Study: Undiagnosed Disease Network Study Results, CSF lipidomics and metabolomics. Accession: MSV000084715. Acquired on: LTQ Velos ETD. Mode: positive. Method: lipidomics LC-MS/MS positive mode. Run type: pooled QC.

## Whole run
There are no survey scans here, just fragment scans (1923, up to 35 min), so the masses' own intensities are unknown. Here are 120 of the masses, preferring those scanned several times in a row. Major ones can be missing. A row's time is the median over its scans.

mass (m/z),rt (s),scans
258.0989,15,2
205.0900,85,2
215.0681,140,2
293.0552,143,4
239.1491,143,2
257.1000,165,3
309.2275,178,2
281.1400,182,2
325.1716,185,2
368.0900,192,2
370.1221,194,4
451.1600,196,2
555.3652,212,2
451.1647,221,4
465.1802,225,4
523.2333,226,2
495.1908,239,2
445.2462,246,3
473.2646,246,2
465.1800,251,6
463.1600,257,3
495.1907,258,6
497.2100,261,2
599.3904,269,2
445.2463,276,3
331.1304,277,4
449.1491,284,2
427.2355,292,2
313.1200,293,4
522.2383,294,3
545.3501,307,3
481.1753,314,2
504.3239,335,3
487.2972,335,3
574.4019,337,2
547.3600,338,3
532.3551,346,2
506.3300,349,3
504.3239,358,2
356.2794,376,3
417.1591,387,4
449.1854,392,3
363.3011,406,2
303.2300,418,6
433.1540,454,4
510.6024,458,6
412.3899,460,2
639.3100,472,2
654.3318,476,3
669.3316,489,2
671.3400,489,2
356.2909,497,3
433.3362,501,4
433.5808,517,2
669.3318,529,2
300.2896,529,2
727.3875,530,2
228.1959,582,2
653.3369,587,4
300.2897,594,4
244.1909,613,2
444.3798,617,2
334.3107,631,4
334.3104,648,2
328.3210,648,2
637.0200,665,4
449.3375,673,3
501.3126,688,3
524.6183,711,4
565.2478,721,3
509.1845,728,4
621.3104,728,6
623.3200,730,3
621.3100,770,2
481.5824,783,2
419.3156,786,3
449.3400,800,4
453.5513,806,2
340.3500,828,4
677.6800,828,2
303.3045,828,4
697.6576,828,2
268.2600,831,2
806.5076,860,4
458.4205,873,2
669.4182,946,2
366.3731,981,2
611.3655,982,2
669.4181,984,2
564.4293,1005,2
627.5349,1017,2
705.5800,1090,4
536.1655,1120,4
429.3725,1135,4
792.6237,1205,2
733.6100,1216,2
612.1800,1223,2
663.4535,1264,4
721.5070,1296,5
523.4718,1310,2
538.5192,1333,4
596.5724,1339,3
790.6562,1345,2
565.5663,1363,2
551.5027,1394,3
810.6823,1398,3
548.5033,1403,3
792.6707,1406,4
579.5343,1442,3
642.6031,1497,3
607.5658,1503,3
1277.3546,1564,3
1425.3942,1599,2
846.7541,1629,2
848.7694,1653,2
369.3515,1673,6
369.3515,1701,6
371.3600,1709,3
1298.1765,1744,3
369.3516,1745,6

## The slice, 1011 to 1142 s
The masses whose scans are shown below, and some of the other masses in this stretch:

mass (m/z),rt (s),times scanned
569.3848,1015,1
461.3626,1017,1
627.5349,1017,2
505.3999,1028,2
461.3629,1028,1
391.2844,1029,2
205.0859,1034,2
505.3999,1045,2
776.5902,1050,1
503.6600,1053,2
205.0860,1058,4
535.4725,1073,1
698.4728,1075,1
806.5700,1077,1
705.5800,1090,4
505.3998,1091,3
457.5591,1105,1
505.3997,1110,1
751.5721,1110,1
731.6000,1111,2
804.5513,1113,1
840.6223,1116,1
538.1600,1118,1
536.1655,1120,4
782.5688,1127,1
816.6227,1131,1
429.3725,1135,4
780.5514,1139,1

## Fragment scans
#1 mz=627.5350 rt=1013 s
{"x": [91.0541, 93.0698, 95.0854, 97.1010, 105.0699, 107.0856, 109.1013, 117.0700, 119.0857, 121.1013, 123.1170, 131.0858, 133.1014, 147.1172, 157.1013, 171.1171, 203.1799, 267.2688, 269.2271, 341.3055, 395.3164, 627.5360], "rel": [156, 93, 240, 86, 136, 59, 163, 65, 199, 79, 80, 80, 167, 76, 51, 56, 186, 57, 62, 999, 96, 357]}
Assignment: Best ion formula, uncertain: C41H71O4+.
Assigned peaks:
  627.5360: C41H71O4+ (precursor)
  395.3164: C24H43O4+
  341.3055: C21H41O3+
  269.2271: C20H29+
  267.2688: C18H35O+
  203.1799: C15H23+
  171.1171: C13H15+
  157.1013: C12H13+
  147.1172: C11H15+
  133.1014: C10H13+
  131.0858: C10H11+
  123.1170: C9H15+
  121.1013: C9H13+
  119.0857: C9H11+
  117.0700: C9H9+
  109.1013: C8H13+
  107.0856: C8H11+
  105.0699: C8H9+
  97.1010: C7H13+
  95.0854: C7H11+
  93.0698: C7H9+
  91.0541: C7H7+

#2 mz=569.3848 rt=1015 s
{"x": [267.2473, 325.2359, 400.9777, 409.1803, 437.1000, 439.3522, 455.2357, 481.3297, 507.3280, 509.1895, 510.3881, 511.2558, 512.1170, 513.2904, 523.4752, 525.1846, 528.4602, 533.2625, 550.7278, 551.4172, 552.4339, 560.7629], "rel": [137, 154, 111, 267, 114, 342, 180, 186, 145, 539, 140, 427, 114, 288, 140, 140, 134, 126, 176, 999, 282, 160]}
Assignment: Best ion formula, uncertain: C30H58NaO6S+. Another ion of the same compound would help confirm this.

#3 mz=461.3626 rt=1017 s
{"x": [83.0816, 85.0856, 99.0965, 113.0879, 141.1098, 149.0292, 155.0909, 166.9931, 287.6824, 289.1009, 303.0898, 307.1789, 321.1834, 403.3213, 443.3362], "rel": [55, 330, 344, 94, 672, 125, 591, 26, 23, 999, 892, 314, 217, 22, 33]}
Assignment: Best ion formula, uncertain: C29H49O4+. A better scan would help confirm this. Some main peaks are unassigned, so the spectrum may be mixed.

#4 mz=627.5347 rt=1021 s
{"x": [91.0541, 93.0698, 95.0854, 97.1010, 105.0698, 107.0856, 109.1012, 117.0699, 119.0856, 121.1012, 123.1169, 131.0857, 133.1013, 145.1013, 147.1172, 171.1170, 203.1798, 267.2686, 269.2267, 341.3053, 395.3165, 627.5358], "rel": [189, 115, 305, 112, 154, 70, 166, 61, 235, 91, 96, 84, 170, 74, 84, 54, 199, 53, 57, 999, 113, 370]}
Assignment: Best ion formula, uncertain: C41H71O4+.
Assigned peaks:
  627.5358: C41H71O4+ (precursor)
  395.3165: C24H43O4+
  341.3053: C21H41O3+
  269.2267: C20H29+
  267.2686: C18H35O+
  203.1798: C15H23+
  171.1170: C13H15+
  147.1172: C11H15+
  145.1013: C11H13+
  133.1013: C10H13+
  131.0857: C10H11+
  123.1169: C9H15+
  121.1012: C9H13+
  119.0856: C9H11+
  117.0699: C9H9+
  109.1012: C8H13+
  107.0856: C8H11+
  105.0698: C8H9+
  97.1010: C7H13+
  95.0854: C7H11+
  93.0698: C7H9+
  91.0541: C7H7+

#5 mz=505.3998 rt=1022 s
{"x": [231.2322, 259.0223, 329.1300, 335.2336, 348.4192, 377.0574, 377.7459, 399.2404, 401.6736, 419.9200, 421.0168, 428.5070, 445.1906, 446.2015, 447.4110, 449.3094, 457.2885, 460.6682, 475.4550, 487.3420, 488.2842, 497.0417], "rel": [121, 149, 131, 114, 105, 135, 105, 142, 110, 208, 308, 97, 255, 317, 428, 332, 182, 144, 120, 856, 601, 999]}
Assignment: Best ion formula, uncertain: C30H53N2O4+. A better scan would help confirm this.

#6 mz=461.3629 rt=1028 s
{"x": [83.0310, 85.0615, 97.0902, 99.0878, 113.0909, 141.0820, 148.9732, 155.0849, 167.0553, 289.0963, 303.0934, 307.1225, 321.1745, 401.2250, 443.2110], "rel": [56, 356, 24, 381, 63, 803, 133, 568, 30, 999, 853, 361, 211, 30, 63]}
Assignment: Best ion formula, uncertain: C29H49O4+. A better scan would help confirm this. Some main peaks are unassigned, so the spectrum may be mixed.

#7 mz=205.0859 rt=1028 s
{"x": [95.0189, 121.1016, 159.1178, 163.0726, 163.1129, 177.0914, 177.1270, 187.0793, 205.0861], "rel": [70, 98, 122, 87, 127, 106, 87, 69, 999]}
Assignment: Best ion formula, uncertain: C12H13O3+. A better scan would help confirm this.

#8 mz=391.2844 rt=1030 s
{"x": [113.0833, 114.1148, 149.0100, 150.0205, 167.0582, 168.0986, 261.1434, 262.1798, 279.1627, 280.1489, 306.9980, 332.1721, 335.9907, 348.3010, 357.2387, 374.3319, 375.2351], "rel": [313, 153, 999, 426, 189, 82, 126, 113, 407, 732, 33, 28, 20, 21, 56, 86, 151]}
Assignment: Best ion formula, uncertain: C24H39O4+. A better scan would help confirm this. Some main peaks are unassigned, so the spectrum may be mixed.

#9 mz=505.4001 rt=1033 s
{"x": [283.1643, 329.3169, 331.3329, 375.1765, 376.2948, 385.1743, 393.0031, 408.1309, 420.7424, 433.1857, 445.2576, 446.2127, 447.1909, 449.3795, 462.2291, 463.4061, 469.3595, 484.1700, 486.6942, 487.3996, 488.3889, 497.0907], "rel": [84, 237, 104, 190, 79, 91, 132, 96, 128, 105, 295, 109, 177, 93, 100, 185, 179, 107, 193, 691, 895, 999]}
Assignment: Best ion formula, uncertain: C30H53N2O4+. A better scan would help confirm this. Some main peaks are unassigned, so the spectrum may be mixed.

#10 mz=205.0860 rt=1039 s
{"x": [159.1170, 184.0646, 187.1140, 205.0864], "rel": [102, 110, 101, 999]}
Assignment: Best ion formula, uncertain: C12H13O3+. A better scan would help confirm this.

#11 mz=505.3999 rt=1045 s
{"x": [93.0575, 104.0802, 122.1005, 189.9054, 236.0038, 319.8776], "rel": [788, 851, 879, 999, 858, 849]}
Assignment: Best ion formula, uncertain: C30H53N2O4+. A better scan would help confirm this.

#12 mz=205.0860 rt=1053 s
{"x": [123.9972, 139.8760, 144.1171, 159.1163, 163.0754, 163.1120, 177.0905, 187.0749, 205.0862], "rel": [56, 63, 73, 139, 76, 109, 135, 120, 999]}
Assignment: Best ion formula, uncertain: C12H13O3+.

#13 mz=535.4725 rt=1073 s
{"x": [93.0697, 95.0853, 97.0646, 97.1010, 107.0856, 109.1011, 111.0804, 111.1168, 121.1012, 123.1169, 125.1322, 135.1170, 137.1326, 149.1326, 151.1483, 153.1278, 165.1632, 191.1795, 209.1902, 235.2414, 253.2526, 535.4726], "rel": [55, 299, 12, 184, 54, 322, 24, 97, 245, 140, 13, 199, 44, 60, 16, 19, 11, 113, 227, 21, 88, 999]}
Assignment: Ion formula C34H63O4+; adduct and structure open. Estimated probability 0.95. Likely class: Glycerolipids.
Assigned peaks:
  535.4726: C34H63O4+ (precursor)
  253.2526: C17H33O+
  235.2414: C17H31+
  209.1902: C14H25O+
  191.1795: C14H23+
  153.1278: C10H17O+
  151.1483: C11H19+
  149.1326: C11H17+
  137.1326: C10H17+
  135.1170: C10H15+
  123.1169: C9H15+
  121.1012: C9H13+
  111.1168: C8H15+
  111.0804: C7H11O+
  109.1011: C8H13+
  107.0856: C8H11+
  97.1010: C7H13+
  95.0853: C7H11+
  93.0697: C7H9+

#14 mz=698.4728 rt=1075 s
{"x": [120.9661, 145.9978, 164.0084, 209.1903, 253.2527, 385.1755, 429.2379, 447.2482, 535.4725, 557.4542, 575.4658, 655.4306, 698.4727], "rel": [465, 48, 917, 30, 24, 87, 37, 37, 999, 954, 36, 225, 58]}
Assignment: C36H70NNaO8P+; most likely C36H70NO8P as [M+Na]+. No structure assigned. Estimated probability 0.99. Likely class: Glycerophospholipids.
Assigned peaks:
  698.4727: C36H70NNaO8P+ (precursor)
  655.4306: C34H65NaO8P+ loss of C2H5N
  557.4542: C34H62NaO4+ loss of C2H8NO4P
  535.4725: C34H63O4+ loss of C2H7NNaO4P
  385.1755: C17H31NaO6P+
  164.0084: C2H8NNaO4P+
  145.9978: C2H6NNaO3P+

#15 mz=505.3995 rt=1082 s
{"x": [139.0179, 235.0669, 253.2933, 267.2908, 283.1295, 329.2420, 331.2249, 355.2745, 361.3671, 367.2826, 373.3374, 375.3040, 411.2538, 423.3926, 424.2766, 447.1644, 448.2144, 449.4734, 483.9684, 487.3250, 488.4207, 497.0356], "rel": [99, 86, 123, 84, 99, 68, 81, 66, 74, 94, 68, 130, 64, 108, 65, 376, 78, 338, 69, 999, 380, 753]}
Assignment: Best ion formula, uncertain: C30H53N2O4+. A better scan would help confirm this. Some main peaks are unassigned, so the spectrum may be mixed.

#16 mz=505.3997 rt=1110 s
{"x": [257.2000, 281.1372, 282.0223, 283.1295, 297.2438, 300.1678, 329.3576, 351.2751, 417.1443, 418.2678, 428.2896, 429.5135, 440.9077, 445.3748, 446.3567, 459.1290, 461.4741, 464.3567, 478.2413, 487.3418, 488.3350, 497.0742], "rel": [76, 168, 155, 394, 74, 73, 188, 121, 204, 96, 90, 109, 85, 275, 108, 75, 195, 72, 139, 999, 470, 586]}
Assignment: Best ion formula, uncertain: C30H53N2O4+. A better scan would help confirm this.

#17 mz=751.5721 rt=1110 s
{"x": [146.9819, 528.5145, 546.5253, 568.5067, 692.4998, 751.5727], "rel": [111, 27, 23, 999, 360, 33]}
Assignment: Lipid SM 36:2;O2 (C41H81N2O6P, [M+Na]+); chains and positions are not fixed. Estimated probability 1.00.
Assigned peaks:
  751.5727: C41H81N2NaO6P+ (precursor)
  692.4998: C38H72NNaO6P+ loss of C3H9N
  568.5067: C36H67NNaO2+ loss of C5H14NO4P
  146.9819: C2H5NaO4P+

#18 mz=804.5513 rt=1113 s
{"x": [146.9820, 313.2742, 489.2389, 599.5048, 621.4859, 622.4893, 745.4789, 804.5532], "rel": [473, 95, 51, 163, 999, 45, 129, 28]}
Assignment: C44H80NNaO8P+; most likely C44H80NO8P as [M+Na]+. No structure assigned. Estimated probability 0.95.
Assigned peaks:
  804.5532: C44H80NNaO8P+ (precursor)
  745.4789: C41H71NaO8P+ loss of C3H9N
  599.5048: C39H67O4+
  489.2389: C25H39NaO6P+
  313.2742: C19H37O3+
  146.9820: C2H5NaO4P+

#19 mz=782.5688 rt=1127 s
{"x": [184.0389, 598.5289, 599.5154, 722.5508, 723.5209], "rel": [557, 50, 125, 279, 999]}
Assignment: Likely the lipid PC 36:4 (C44H81NO8P, [M]+). A better scan would help confirm this. Estimated probability 0.73.
Assigned peaks:
  723.5209: C41H74NO7P+•
  722.5508: C42H77NO6P+ loss of C2H4O2
  599.5154: C36H72O4P+ loss of C8H9NO4
  184.0389: C11H6NO2+

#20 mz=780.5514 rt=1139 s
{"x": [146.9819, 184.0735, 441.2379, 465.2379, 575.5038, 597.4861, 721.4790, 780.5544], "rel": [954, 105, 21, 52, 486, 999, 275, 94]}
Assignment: C42H80NNaO8P+; most likely C42H80NO8P as [M+Na]+. No structure assigned. Estimated probability 0.83.
Assigned peaks:
  780.5544: C42H80NNaO8P+ (precursor)
  721.4790: C39H71NaO8P+ loss of C3H9N
  465.2379: C23H39NaO6P+
  146.9819: C2H5NaO4P+

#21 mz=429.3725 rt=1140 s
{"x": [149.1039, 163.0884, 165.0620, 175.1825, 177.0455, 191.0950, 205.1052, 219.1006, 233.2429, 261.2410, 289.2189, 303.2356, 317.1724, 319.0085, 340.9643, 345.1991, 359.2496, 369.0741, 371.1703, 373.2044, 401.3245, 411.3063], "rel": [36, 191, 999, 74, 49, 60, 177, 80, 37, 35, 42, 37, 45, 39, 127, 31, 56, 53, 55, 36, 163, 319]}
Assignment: Ion formula C29H49O2+; adduct and structure open. A better scan would help confirm this. Some main peaks are unassigned, so the spectrum may be mixed.

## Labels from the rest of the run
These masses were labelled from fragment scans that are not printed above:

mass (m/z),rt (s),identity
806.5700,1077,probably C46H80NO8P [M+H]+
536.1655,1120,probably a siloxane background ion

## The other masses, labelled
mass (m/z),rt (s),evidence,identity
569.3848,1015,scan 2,tentatively C30H58NaO6S+
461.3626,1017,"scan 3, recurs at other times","tentatively C29H49O4+ (the spectrum may be mixed) (perhaps background, or a peak's tail)"
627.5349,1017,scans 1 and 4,tentatively C41H71O4+
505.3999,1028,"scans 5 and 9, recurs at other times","tentatively C30H53N2O4+ (perhaps background, or a peak's tail)"
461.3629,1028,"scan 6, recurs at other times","tentatively C29H49O4+ (the spectrum may be mixed) (perhaps background, or a peak's tail)"
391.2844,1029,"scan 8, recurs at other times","tentatively C24H39O4+ (the spectrum may be mixed) (perhaps background, or a peak's tail)"
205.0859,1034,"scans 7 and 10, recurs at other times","tentatively C12H13O3+ (perhaps background, or a peak's tail)"
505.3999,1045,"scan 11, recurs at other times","tentatively C30H53N2O4+ (perhaps background, or a peak's tail)"
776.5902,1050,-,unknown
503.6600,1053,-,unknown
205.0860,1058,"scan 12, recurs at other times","tentatively C12H13O3+ (perhaps background, or a peak's tail)"
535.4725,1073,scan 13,C34H63O4+
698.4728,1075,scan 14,probably C36H70NO8P [M+Na]+
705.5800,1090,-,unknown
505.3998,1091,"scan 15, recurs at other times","tentatively C30H53N2O4+ (the spectrum may be mixed) (perhaps background, or a peak's tail)"
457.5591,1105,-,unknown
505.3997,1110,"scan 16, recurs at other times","tentatively C30H53N2O4+ (perhaps background, or a peak's tail)"
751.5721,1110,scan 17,"SM 36:2;O2, C41H81N2O6P [M+Na]+"
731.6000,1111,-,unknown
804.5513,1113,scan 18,probably C44H80NO8P [M+Na]+
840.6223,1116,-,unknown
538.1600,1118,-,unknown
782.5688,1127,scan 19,"likely PC 36:4, C44H81NO8P [M]+"
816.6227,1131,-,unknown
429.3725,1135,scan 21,probably C29H49O2+ (the spectrum may be mixed)
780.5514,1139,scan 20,probably C42H80NO8P [M+Na]+